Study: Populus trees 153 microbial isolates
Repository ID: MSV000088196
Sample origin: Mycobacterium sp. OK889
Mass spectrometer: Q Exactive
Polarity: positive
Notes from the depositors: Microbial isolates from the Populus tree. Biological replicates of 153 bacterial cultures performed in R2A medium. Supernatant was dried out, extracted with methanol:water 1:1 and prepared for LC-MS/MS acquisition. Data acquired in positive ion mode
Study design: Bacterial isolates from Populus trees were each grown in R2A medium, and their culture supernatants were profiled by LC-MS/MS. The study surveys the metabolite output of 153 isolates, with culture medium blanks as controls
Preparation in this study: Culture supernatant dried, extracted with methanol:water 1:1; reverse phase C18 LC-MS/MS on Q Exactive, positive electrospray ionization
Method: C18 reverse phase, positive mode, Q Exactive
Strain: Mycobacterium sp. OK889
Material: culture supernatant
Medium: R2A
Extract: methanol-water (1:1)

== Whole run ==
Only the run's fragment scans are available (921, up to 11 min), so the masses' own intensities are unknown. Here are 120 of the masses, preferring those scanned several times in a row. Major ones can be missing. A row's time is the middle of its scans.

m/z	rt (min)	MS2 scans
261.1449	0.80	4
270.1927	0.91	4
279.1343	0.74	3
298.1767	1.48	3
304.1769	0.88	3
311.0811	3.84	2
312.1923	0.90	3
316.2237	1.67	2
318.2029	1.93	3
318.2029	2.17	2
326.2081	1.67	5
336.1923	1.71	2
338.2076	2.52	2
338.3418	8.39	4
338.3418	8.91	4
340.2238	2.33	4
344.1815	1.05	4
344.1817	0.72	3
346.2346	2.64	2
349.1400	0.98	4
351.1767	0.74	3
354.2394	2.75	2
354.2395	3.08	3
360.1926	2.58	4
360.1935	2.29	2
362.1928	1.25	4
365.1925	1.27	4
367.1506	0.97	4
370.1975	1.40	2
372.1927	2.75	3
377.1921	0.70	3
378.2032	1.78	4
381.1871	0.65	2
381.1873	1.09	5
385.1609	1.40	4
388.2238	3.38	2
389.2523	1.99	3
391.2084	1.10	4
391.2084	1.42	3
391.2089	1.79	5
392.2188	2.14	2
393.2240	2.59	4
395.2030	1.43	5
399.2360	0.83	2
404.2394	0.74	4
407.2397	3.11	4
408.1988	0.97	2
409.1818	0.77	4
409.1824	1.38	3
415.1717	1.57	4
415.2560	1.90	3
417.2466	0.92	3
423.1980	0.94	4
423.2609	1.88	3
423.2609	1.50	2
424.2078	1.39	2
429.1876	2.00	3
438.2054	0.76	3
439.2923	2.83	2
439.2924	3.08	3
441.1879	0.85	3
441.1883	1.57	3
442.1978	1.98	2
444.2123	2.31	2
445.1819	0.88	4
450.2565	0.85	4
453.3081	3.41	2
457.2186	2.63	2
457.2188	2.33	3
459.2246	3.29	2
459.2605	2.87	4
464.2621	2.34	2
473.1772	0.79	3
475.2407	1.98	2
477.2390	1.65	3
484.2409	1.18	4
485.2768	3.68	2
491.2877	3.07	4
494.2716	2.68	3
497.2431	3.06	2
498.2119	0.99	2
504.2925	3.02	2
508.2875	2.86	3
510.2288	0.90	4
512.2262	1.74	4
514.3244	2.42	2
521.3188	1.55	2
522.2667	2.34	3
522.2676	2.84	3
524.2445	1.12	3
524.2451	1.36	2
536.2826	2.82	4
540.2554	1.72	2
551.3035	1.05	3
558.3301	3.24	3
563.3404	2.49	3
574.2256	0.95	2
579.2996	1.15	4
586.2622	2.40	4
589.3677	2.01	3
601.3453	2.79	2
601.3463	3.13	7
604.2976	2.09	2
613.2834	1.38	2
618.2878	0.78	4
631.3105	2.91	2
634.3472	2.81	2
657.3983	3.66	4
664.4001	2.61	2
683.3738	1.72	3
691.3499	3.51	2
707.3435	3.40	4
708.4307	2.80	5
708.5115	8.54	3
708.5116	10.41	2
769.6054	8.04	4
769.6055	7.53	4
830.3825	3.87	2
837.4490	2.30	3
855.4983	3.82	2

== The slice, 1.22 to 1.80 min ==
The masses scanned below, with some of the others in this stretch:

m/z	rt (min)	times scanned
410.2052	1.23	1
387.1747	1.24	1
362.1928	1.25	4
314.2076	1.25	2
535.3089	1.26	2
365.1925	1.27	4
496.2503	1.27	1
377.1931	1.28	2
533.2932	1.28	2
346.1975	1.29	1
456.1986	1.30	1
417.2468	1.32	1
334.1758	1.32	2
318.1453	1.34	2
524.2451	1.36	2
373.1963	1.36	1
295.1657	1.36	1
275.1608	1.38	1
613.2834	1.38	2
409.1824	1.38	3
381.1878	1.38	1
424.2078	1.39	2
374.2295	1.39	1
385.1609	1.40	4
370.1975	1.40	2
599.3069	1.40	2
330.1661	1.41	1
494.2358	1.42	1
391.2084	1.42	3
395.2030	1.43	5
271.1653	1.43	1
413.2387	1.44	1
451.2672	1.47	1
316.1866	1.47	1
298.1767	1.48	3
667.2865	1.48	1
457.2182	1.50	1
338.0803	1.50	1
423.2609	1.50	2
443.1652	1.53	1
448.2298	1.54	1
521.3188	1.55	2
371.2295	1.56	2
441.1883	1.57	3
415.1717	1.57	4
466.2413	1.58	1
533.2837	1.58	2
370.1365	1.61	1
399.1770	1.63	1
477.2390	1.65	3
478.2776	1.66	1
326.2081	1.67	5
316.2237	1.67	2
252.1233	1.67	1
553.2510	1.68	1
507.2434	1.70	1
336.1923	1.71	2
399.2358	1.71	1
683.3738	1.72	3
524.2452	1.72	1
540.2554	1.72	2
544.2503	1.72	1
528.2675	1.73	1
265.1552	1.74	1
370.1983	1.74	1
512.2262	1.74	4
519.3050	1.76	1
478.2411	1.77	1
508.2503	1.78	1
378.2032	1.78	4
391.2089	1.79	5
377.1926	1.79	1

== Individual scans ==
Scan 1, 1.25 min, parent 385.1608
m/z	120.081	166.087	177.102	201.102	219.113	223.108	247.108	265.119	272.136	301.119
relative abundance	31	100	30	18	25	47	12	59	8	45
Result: Likely formula C17H24N2O8 ([M+H]+, ion C17H25N2O8+).
Fragment ions:
- 166.087 = C9H12NO2+
- 177.102 = C10H13N2O+
- 201.102 = C12H13N2O+
- 219.113 = C12H15N2O2+
- 223.108 = C11H15N2O3+
- 247.108 = C13H15N2O3+
- 265.119 = C13H17N2O4+
- 301.119 = C16H17N2O4+

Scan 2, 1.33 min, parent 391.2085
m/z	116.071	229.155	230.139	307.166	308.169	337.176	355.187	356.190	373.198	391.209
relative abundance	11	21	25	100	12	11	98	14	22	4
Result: Likely formula C17H30N2O8 ([M+H]+, ion C17H31N2O8+). Class: Carboxylic acids and derivatives.
Chance of each structure for C17H30N2O8 [M+H]+:
- CC(C)CC(NCC(=O)C(O)C(O)C(O)CO)C(=O)N1CCCC1C(=O)O (in silico): 15%
- something else: 85%
Fragment ions:
- 116.071 = C5H10NO2+
- 229.155 = C11H21N2O3+
- 230.139 = C11H20NO4+
- 307.166 = C16H23N2O4+
- 337.176 = C17H25N2O5+ (3 H2O lost)
- 355.187 = C17H27N2O6+ (2 H2O lost)
- 373.198 = C17H29N2O7+ (H2O lost)
- 391.209 = C17H31N2O8+ precursor

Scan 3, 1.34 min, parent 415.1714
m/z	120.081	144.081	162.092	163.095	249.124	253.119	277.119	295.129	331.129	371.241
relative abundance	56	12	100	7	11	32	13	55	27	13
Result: Likely formula C18H26N2O9 ([M+H]+, ion C18H27N2O9+).
Fragment ions:
- 144.081 = C10H10N+
- 162.092 = C10H12NO+
- 249.124 = C13H17N2O3+
- 253.119 = C12H17N2O4+
- 277.119 = C14H17N2O4+
- 295.129 = C14H19N2O5+
- 331.129 = C17H19N2O5+

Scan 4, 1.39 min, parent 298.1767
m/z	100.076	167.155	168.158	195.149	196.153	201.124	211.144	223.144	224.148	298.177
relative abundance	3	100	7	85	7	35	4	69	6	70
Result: Tentative composition C14H24N3O4+.
Fragment ions:
- 167.155 = C10H19N2+
- 195.149 = C11H19N2O+
- 201.124 = C9H17N2O3+ (C5H7NO lost)
- 223.144 = C12H19N2O2+ (C2H5NO2 lost)
- 298.177 = C14H24N3O4+ precursor

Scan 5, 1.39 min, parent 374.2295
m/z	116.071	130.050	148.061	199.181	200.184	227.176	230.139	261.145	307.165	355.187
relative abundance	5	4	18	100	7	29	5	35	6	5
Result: Likely formula C17H31N3O6 ([M+H]+, ion C17H32N3O6+).
Chance of each structure for C17H31N3O6 [M+H]+:
- Leu-Leu-Glu, CC(C)CC(N)C(=O)NC(CC(C)C)C(=O)NC(CCC(=O)O)C(=O)O: 15%
- Ile-Ile-Glu, CCC(C)C(N)C(=O)NC(C(=O)NC(CCC(=O)O)C(=O)O)C(C)CC: 6%
- Ile-Leu-Glu, CCC(C)C(N)C(=O)NC(CC(C)C)C(=O)NC(CCC(=O)O)C(=O)O: 4%
- Leu-Ile-Glu, CCC(C)C(NC(=O)C(N)CC(C)C)C(=O)NC(CCC(=O)O)C(=O)O: 3%
- something else: 72%
Fragment ions:
- 116.071 = C5H10NO2+
- 130.050 = C5H8NO3+
- 148.061 = C5H10NO4+
- 199.181 = C11H23N2O+
- 227.176 = C12H23N2O2+
- 230.139 = C11H20NO4+
- 261.145 = C11H21N2O5+
- 307.165 = C16H23N2O4+

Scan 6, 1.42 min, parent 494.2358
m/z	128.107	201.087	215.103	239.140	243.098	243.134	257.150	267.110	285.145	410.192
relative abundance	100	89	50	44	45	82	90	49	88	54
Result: Tentative composition C20H36N3O11+. This scan alone may not settle the call.
Fragment ions:
- 128.107 = C7H14NO+
- 201.087 = C8H13N2O4+
- 215.103 = C9H15N2O4+
- 239.140 = C12H19N2O3+
- 243.098 = C10H15N2O5+
- 243.134 = C11H19N2O4+
- 257.150 = C12H21N2O4+
- 267.110 = C13H17NO5+•
- 285.145 = C13H21N2O5+
- 410.192 = C19H28N3O7+

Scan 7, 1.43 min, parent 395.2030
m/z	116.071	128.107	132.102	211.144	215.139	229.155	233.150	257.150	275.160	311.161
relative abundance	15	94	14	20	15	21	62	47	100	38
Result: Tentative composition C16H31N2O9+. This ion alone may not settle the call.
Fragment ions:
- 116.071 = C5H10NO2+
- 128.107 = C7H14NO+
- 132.102 = C6H14NO2+
- 211.144 = C11H19N2O2+
- 215.139 = C10H19N2O3+
- 229.155 = C11H21N2O3+
- 233.150 = C10H21N2O4+
- 257.150 = C12H21N2O4+
- 275.160 = C12H23N2O5+
- 311.161 = C15H23N2O5+

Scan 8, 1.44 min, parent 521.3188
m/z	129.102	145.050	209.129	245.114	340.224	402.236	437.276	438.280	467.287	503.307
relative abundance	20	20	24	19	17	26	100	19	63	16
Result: Mass differences fit H2O to 503.307, 3 H2O to 467.287. By mass alone: 145.050 C6H9O4+, 129.102 C6H13N2O+. Ranked ion formulas (unconfirmed): C23H45N4O9+ 0.13. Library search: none.

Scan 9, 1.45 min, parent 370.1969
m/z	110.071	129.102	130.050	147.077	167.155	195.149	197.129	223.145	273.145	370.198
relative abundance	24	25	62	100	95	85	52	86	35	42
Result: Likely formula C17H27N3O6 ([M+H]+, ion C17H28N3O6+).
Fragment ions:
- 110.071 = C5H8N3+
- 129.102 = C6H13N2O+
- 130.050 = C5H8NO3+
- 147.077 = C5H11N2O3+
- 167.155 = C10H19N2+
- 195.149 = C11H19N2O+
- 197.129 = C10H17N2O2+
- 223.145 = C12H19N2O2+
- 273.145 = C12H21N2O5+ (C5H7NO lost)
- 370.198 = C17H28N3O6+ precursor

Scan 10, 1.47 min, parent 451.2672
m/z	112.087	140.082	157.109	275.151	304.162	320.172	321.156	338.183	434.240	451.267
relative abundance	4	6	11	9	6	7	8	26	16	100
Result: Tentatively Arg-Tyr-Ile, CCC(C)C(NC(=O)C(Cc1ccc(O)cc1)NC(=O)C(N)CCCN=C(N)N)C(=O)O or a related isomer (C21H34N6O5, [M+H]+).
Chance of each structure for C21H34N6O5 [M+H]+:
- Arg-Tyr-Ile, CCC(C)C(NC(=O)C(Cc1ccc(O)cc1)NC(=O)C(N)CCCN=C(N)N)C(=O)O: 5%
- Arg-Tyr-Leu, CC(C)CC(NC(=O)C(Cc1ccc(O)cc1)NC(=O)C(N)CCCN=C(N)N)C(=O)O: 5%
- something else: 90%
Fragment ions:
- 112.087 = C5H10N3+
- 140.082 = C6H10N3O+
- 157.109 = C6H13N4O+
- 275.151 = C14H19N4O2+
- 304.162 = C11H22N5O5+
- 320.172 = C15H22N5O3+
- 321.156 = C15H21N4O4+
- 338.183 = C15H24N5O4+
- 434.240 = C21H32N5O5+ (NH3 lost)
- 451.267 = C21H35N6O5+ precursor

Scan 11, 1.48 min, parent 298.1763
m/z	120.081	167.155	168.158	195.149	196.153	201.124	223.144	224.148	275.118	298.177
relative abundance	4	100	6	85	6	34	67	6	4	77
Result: Tentative composition C14H24N3O4+.
Fragment ions:
- 167.155 = C10H19N2+
- 195.149 = C11H19N2O+
- 201.124 = C9H17N2O3+ (C5H7NO lost)
- 223.144 = C12H19N2O2+ (C2H5NO2 lost)
- 298.177 = C14H24N3O4+ precursor

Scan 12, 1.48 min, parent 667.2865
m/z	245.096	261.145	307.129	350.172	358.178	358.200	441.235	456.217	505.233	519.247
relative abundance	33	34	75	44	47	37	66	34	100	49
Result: Mass differences fit C6H10O5 to 505.233. Ranked ion formulas (unconfirmed): C35H43N2O11+ 0.12. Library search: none.

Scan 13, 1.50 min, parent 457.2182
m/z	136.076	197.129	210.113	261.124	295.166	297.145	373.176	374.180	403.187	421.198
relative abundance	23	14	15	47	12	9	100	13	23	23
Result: Likely formula C21H32N2O9 ([M+H]+, ion C21H33N2O9+). This scan alone may not settle the call.
Fragment ions:
- 197.129 = C10H17N2O2+
- 210.113 = C11H16NO3+
- 261.124 = C14H17N2O3+
- 295.166 = C15H23N2O4+
- 297.145 = C14H21N2O5+
- 373.176 = C20H25N2O5+
- 403.187 = C21H27N2O6+ (3 H2O lost)
- 421.198 = C21H29N2O7+ (2 H2O lost)

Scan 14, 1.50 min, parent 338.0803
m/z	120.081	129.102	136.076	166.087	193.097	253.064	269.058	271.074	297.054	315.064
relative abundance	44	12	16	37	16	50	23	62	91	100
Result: By mass alone: 129.102 C6H13N2O+. Formula: undetermined. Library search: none.

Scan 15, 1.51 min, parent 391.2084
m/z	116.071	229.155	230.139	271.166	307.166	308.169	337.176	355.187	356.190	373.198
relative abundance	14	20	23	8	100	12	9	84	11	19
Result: Tentative composition C17H31N2O8+.
Fragment ions:
- 116.071 = C5H10NO2+
- 229.155 = C11H21N2O3+
- 230.139 = C11H20NO4+
- 271.166 = C13H23N2O4+
- 307.166 = C16H23N2O4+
- 337.176 = C17H25N2O5+ (3 H2O lost)
- 355.187 = C17H27N2O6+ (2 H2O lost)
- 373.198 = C17H29N2O7+ (H2O lost)

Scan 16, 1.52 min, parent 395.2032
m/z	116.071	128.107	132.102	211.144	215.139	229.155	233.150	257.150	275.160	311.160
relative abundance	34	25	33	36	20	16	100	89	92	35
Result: Tentative composition C16H31N2O9+.
Fragment ions:
- 116.071 = C5H10NO2+
- 128.107 = C7H14NO+
- 132.102 = C6H14NO2+
- 211.144 = C11H19N2O2+
- 215.139 = C10H19N2O3+
- 229.155 = C11H21N2O3+
- 233.150 = C10H21N2O4+
- 257.150 = C12H21N2O4+
- 275.160 = C12H23N2O5+
- 311.160 = C15H23N2O5+

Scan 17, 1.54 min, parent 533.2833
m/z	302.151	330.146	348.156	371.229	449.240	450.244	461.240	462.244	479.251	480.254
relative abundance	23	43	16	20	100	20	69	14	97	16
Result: Mass differences fit 3 H2O to 479.251. Formula: undetermined. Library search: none.

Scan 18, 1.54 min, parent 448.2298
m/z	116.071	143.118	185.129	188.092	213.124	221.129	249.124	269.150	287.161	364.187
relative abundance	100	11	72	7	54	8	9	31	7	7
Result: Tentative composition C19H34N3O9+.
Fragment ions:
- 116.071 = C5H10NO2+
- 143.118 = C7H15N2O+
- 185.129 = C9H17N2O2+
- 188.092 = C8H14NO4+
- 213.124 = C10H17N2O3+
- 221.129 = C12H17N2O2+
- 269.150 = C13H21N2O4+
- 287.161 = C13H23N2O5+
- 364.187 = C18H26N3O5+

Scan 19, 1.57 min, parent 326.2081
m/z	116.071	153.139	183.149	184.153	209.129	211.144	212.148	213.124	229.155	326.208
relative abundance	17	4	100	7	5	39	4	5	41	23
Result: Likely formula C16H27N3O4 ([M+H]+, ion C16H28N3O4+).
Chance of each structure for C16H27N3O4 [M+H]+:
- Pro-Ile-Pro, CCC(C)C(NC(=O)C1CCCN1)C(=O)N1CCCC1C(=O)O: 20%
- Pro-Pro-Ile, CCC(C)C(NC(=O)C1CCCN1C(=O)C1CCCN1)C(=O)O: 11%
- Pro-Leu-Pro, CC(C)CC(NC(=O)C1CCCN1)C(=O)N1CCCC1C(=O)O: 8%
- Pro-Pro-Leu, CC(C)CC(NC(=O)C1CCCN1C(=O)C1CCCN1)C(=O)O: 5%
- something else: 56%
Fragment ions:
- 116.071 = C5H10NO2+
- 183.149 = C10H19N2O+
- 209.129 = C11H17N2O2+
- 211.144 = C11H19N2O2+
- 213.124 = C10H17N2O3+
- 229.155 = C11H21N2O3+ (C5H7NO lost)
- 326.208 = C16H28N3O4+ precursor

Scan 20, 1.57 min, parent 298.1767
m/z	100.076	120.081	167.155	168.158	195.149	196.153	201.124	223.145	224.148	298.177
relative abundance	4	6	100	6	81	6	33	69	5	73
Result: Tentative composition C14H24N3O4+.
Fragment ions:
- 167.155 = C10H19N2+
- 195.149 = C11H19N2O+
- 201.124 = C9H17N2O3+ (C5H7NO lost)
- 223.145 = C12H19N2O2+ (C2H5NO2 lost)
- 298.177 = C14H24N3O4+ precursor

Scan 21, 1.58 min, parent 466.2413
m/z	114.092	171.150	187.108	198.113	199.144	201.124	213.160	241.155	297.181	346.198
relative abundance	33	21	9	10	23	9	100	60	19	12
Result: By mass alone: 171.150 C9H19N2O+, 114.092 C6H12NO+. Formula: undetermined. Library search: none.

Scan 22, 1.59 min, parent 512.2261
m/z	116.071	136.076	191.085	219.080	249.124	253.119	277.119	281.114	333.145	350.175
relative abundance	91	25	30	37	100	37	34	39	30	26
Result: Tentative composition C20H38N3O10S+. This scan alone may not settle the call.
Fragment ions:
- 116.071 = C5H10NO2+
- 249.124 = C13H17N2O3+
- 253.119 = C12H17N2O4+
- 277.119 = C14H17N2O4+
- 281.114 = C13H17N2O5+
- 333.145 = C17H21N2O5+
- 350.175 = C14H28N3O5S+

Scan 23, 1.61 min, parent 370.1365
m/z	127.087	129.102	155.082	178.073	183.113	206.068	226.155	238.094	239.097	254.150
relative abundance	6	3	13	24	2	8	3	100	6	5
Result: Likely formula C14H19N5O7 ([M+H]+, ion C14H20N5O7+).
Fragment ions:
- 127.087 = C6H11N2O+
- 155.082 = C7H11N2O2+
- 178.073 = C7H8N5O+
- 206.068 = C8H8N5O2+
- 238.094 = C9H12N5O3+
- 254.150 = C12H20N3O3+

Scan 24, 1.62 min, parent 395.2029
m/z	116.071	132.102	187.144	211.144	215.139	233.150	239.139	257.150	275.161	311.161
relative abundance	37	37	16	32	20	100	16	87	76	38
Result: Tentative composition C16H31N2O9+.
Fragment ions:
- 116.071 = C5H10NO2+
- 132.102 = C6H14NO2+
- 187.144 = C9H19N2O2+
- 211.144 = C11H19N2O2+
- 215.139 = C10H19N2O3+
- 233.150 = C10H21N2O4+
- 257.150 = C12H21N2O4+
- 275.161 = C12H23N2O5+
- 311.161 = C15H23N2O5+

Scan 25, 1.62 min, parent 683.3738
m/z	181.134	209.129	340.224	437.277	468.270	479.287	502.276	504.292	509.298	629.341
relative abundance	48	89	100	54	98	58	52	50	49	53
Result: Mass differences fit 3 H2O to 629.341. Formula: undetermined. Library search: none.

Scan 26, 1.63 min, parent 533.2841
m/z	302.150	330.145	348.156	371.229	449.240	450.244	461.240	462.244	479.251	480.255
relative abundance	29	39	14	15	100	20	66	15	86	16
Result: Mass differences fit 3 H2O to 479.251. Formula: undetermined. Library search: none.

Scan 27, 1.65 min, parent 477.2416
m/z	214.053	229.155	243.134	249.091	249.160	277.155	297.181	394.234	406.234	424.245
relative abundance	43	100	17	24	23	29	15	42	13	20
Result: Formula: undetermined. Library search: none.

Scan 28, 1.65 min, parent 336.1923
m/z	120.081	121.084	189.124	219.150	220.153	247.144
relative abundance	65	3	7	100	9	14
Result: Tentatively Phe-Val-Ala, CC(NC(=O)C(NC(=O)C(N)Cc1ccccc1)C(C)C)C(=O)O or a related isomer (C17H25N3O4, [M+H]+).
Chance of each structure for C17H25N3O4 [M+H]+:
- Phe-Val-Ala, CC(NC(=O)C(NC(=O)C(N)Cc1ccccc1)C(C)C)C(=O)O: 35%
- something else: 65%
Fragment ions:
- 189.124 = C8H17N2O3+
- 219.150 = C13H19N2O+
- 247.144 = C14H19N2O2+ (C3H7NO2 lost)

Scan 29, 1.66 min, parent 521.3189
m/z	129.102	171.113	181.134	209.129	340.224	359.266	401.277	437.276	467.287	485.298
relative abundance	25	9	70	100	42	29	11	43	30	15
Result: Tentative composition C23H45N4O9+.
Fragment ions:
- 129.102 = C6H13N2O+
- 171.113 = C8H15N2O2+
- 181.134 = C10H17N2O+
- 209.129 = C11H17N2O2+
- 340.224 = C17H30N3O4+
- 359.266 = C17H35N4O4+
- 401.277 = C19H37N4O5+
- 467.287 = C23H39N4O6+ (3 H2O lost)
- 485.298 = C23H41N4O7+ (2 H2O lost)

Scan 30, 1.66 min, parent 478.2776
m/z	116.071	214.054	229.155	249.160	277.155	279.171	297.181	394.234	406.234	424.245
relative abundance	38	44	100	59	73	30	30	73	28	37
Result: Tentative composition C21H40N3O9+. This scan alone may not settle the call.
Fragment ions:
- 116.071 = C5H10NO2+
- 229.155 = C11H21N2O3+
- 249.160 = C14H21N2O2+
- 297.181 = C15H25N2O4+
- 394.234 = C20H32N3O5+
- 406.234 = C21H32N3O5+
- 424.245 = C21H34N3O6+ (3 H2O lost)

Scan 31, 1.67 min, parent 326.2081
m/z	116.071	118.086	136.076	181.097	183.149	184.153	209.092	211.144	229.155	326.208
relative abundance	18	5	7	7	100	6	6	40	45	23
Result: Likely formula C16H27N3O4 ([M+H]+, ion C16H28N3O4+). Class: Polypeptides.
Chance of each structure for C16H27N3O4 [M+H]+:
- Pro-Ile-Pro, CCC(C)C(NC(=O)C1CCCN1)C(=O)N1CCCC1C(=O)O: 20%
- Pro-Pro-Ile, CCC(C)C(NC(=O)C1CCCN1C(=O)C1CCCN1)C(=O)O: 11%
- Pro-Leu-Pro, CC(C)CC(NC(=O)C1CCCN1)C(=O)N1CCCC1C(=O)O: 8%
- Pro-Pro-Leu, CC(C)CC(NC(=O)C1CCCN1C(=O)C1CCCN1)C(=O)O: 5%
- something else: 56%
Fragment ions:
- 116.071 = C5H10NO2+
- 118.086 = C5H12NO2+
- 181.097 = C9H13N2O2+
- 183.149 = C10H19N2O+
- 209.092 = C10H13N2O3+
- 211.144 = C11H19N2O2+
- 229.155 = C11H21N2O3+ (C5H7NO lost)
- 326.208 = C16H28N3O4+ precursor

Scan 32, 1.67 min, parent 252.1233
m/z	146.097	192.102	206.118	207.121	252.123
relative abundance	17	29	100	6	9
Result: Likely formula C13H17NO4 ([M+H]+, ion C13H18NO4+). Class: Carboxylic acids and derivatives.
Chance of each structure for C13H17NO4 [M+H]+:
- COC(=O)C(C)NC(Cc1ccccc1)C(=O)O (in silico): 10%
- 1-methyl hydrogen 3-phenyl-2(s),2'(s)-iminodipropionate, COC(=O)C(Cc1ccccc1)NC(C)C(=O)O: 8%
- CC(CC(=O)O)NC(Cc1ccccc1)C(=O)O (in silico): 4%
- something else: 78%
Fragment ions:
- 146.097 = C10H12N+
- 192.102 = C11H14NO2+ (C2H4O2 lost)
- 206.118 = C12H16NO2+ (CH2O2 lost)
- 252.123 = C13H18NO4+ precursor

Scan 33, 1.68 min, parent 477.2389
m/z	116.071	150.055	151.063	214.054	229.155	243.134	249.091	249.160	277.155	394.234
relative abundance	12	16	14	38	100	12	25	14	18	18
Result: Likely formula C20H36N4O7S ([M+H]+, ion C20H37N4O7S+). This scan alone may not settle the call.
Chance of each structure for C20H36N4O7S [M+H]+:
- CCC(C)C(NC(=O)C1CCCN1C(=O)C(CCS(C)=O)NC(=O)C(N)C(C)O)C(=O)O (in silico): 7%
- CC(C)CC(NC(=O)C1CCCN1C(=O)C(CCS(C)=O)NC(=O)C(N)C(C)O)C(=O)O (in silico): 3%
- something else: 90%
Fragment ions:
- 116.071 = C5H10NO2+
- 150.055 = C8H8NO2+
- 151.063 = C8H9NO2+•
- 214.054 = C9H12NO3S+
- 229.155 = C11H21N2O3+
- 243.134 = C11H19N2O4+
- 249.160 = C14H21N2O2+
- 277.155 = C15H21N2O3+
- 394.234 = C20H32N3O5+

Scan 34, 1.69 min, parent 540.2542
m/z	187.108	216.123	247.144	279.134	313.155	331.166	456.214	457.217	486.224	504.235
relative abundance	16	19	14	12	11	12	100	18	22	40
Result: Tentative composition C25H38N3O10+.
Fragment ions:
- 187.108 = C8H15N2O3+
- 216.123 = C10H18NO4+
- 247.144 = C14H19N2O2+
- 279.134 = C14H19N2O4+
- 313.155 = C18H21N2O3+
- 331.166 = C18H23N2O4+
- 456.214 = C24H30N3O6+
- 486.224 = C25H32N3O7+ (3 H2O lost)
- 504.235 = C25H34N3O8+ (2 H2O lost)

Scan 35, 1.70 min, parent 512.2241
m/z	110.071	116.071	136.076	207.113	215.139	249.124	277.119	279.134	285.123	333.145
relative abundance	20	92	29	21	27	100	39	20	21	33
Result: By mass alone: 116.071 C5H10NO2+, 110.071 C5H8N3+. Possible markers: 110.071 (histidine immonium). Ranked ion formulas (unconfirmed): C23H34N3O10+ 0.18. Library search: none.

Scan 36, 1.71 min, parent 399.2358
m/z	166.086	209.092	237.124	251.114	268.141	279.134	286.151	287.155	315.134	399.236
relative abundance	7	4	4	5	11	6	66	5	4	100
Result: Likely formula C17H30N6O5 ([M+H]+, ion C17H31N6O5+). This scan alone may not settle the call.
Fragment ions:
- 166.086 = C9H12NO2+
- 209.092 = C10H13N2O3+
- 237.124 = C12H17N2O3+
- 251.114 = C11H15N4O3+
- 268.141 = C11H18N5O3+
- 279.134 = C14H19N2O4+
- 286.151 = C11H20N5O4+
- 399.236 = C17H31N6O5+ precursor

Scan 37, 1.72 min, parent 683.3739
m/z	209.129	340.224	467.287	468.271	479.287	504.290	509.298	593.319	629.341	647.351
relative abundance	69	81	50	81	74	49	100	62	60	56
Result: Mass differences fit 3 H2O to 629.341. Formula: undetermined. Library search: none.

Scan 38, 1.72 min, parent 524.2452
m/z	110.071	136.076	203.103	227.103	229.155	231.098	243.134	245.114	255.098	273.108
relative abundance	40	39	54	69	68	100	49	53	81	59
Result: Tentative composition C21H38N3O12+.
Fragment ions:
- 110.071 = C5H8N3+
- 203.103 = C8H15N2O4+
- 227.103 = C10H15N2O4+
- 229.155 = C11H21N2O3+
- 231.098 = C9H15N2O5+
- 243.134 = C11H19N2O4+
- 245.114 = C10H17N2O5+
- 255.098 = C11H15N2O5+
- 273.108 = C11H17N2O6+

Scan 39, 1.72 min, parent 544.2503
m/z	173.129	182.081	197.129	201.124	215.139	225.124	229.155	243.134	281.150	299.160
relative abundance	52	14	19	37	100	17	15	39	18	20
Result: Tentative composition C24H38N3O11+.
Fragment ions:
- 173.129 = C8H17N2O2+
- 182.081 = C9H12NO3+
- 197.129 = C10H17N2O2+
- 201.124 = C9H17N2O3+
- 215.139 = C10H19N2O3+
- 225.124 = C11H17N2O3+
- 229.155 = C11H21N2O3+
- 243.134 = C11H19N2O4+
- 281.150 = C14H21N2O4+
- 299.160 = C14H23N2O5+

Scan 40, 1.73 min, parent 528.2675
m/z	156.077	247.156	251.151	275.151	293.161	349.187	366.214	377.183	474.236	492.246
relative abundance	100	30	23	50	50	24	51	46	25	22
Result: Likely formula C23H37N5O9 ([M+H]+, ion C23H38N5O9+). This scan alone may not settle the call.
Fragment ions:
- 156.077 = C6H10N3O2+
- 247.156 = C13H19N4O+
- 251.151 = C12H19N4O2+
- 275.151 = C14H19N4O2+
- 293.161 = C14H21N4O3+
- 349.187 = C17H25N4O4+
- 366.214 = C17H28N5O4+
- 377.183 = C18H25N4O5+
- 474.236 = C23H32N5O6+ (3 H2O lost)
- 492.246 = C23H34N5O7+ (2 H2O lost)

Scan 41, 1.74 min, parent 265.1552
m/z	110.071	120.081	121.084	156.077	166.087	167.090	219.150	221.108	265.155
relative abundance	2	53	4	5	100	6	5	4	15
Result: Tentatively 2-(5-aminopentanoylamino)-3-phenylpropanoic acid, NCCCCC(=O)NC(Cc1ccccc1)C(=O)O or a related isomer (C14H20N2O3, [M+H]+).
Chance of each structure for C14H20N2O3 [M+H]+:
- 2-(5-aminopentanoylamino)-3-phenylpropanoic acid, NCCCCC(=O)NC(Cc1ccccc1)C(=O)O: 13%
- 2-(4-aminopentanoylamino)-3-phenylpropanoic acid, CC(N)CCC(=O)NC(Cc1ccccc1)C(=O)O: 11%
- 2-[(4-amino-2-methylbutanoyl)amino]-3-phenylpropanoic acid, CC(CCN)C(=O)NC(Cc1ccccc1)C(=O)O: 4%
- something else: 72%
Fragment ions:
- 166.087 = C9H12NO2+ (C5H9NO lost)
- 219.150 = C13H19N2O+ (CH2O2 lost)
- 265.155 = C14H21N2O3+ precursor

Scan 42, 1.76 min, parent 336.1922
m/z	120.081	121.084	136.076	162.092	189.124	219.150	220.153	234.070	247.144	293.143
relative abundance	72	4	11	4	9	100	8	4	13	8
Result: Tentatively Phe-Val-Ala, CC(NC(=O)C(NC(=O)C(N)Cc1ccccc1)C(C)C)C(=O)O or a related isomer (C17H25N3O4, [M+H]+).
Chance of each structure for C17H25N3O4 [M+H]+:
- Phe-Val-Ala, CC(NC(=O)C(NC(=O)C(N)Cc1ccccc1)C(C)C)C(=O)O: 35%
- something else: 65%
Fragment ions:
- 162.092 = C10H12NO+
- 189.124 = C8H17N2O3+
- 219.150 = C13H19N2O+
- 247.144 = C14H19N2O2+ (C3H7NO2 lost)

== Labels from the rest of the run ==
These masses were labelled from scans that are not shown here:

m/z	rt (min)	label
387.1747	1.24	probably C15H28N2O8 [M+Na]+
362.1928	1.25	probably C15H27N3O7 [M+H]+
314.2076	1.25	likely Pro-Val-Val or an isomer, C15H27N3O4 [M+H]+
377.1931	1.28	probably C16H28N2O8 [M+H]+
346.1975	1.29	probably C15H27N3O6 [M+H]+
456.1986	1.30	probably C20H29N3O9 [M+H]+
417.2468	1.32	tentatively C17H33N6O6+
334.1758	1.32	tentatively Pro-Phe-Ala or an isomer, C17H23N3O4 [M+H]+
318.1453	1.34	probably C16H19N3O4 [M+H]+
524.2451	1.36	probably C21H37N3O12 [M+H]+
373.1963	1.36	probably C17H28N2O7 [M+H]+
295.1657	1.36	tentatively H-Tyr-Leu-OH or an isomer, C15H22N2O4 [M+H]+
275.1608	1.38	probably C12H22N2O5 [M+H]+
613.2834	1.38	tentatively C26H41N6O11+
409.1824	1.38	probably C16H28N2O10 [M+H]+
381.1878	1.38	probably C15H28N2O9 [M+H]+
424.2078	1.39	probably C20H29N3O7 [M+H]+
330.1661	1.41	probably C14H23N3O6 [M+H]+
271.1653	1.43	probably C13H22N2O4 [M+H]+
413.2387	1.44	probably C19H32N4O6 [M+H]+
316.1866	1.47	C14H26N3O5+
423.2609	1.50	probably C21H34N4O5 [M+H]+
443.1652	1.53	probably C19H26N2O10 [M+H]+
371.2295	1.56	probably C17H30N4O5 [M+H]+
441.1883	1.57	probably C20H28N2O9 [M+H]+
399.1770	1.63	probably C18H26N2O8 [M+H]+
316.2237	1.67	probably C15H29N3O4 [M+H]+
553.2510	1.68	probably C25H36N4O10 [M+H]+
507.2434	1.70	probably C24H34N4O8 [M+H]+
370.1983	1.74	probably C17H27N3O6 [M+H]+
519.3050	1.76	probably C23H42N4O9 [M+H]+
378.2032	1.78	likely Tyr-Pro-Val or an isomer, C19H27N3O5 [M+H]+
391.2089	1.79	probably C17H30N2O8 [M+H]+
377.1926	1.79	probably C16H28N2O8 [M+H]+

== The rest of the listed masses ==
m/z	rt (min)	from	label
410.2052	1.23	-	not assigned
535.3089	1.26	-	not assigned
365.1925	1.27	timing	probably [M+H]+ of the molecule that gives 387.1747 (C15H28N2O8)
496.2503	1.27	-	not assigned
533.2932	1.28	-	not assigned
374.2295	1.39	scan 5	probably C17H31N3O6 [M+H]+
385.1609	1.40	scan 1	probably C17H24N2O8 [M+H]+
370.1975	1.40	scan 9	probably C17H27N3O6 [M+H]+
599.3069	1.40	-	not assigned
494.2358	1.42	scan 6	tentatively C20H36N3O11+
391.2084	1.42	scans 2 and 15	probably C17H30N2O8 [M+H]+
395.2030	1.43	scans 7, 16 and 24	tentatively C16H31N2O9+
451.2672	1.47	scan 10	tentatively Arg-Tyr-Ile or an isomer, C21H34N6O5 [M+H]+
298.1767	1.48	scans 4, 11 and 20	tentatively C14H24N3O4+
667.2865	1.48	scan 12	not assigned
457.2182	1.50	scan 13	probably C21H32N2O9 [M+H]+
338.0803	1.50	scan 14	not assigned
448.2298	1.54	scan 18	tentatively C19H34N3O9+
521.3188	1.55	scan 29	tentatively C23H45N4O9+
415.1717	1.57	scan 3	probably C18H26N2O9 [M+H]+
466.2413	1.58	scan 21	not assigned
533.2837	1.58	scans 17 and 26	not assigned
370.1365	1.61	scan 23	probably C14H19N5O7 [M+H]+
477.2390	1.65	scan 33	probably C20H36N4O7S [M+H]+
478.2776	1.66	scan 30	tentatively C21H40N3O9+
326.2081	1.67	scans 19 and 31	probably C16H27N3O4 [M+H]+
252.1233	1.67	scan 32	probably C13H17NO4 [M+H]+
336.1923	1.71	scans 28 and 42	tentatively Phe-Val-Ala or an isomer, C17H25N3O4 [M+H]+
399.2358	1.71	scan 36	probably C17H30N6O5 [M+H]+
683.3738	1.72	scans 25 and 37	not assigned
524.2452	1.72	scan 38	tentatively C21H38N3O12+
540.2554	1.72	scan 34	tentatively C25H38N3O10+
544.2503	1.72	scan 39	tentatively C24H38N3O11+
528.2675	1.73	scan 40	probably C23H37N5O9 [M+H]+
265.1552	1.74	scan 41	tentatively 2-(5-aminopentanoylamino)-3-phenylpropanoic acid or an isomer, C14H20N2O3 [M+H]+
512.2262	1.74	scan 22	tentatively C20H38N3O10S+
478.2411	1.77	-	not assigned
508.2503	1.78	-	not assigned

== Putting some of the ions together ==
- At 1.24 min, 2 masses probably come from one molecule, C15H28N2O8: 387.1747 [M+Na]+ and 365.1925 [M+H]+.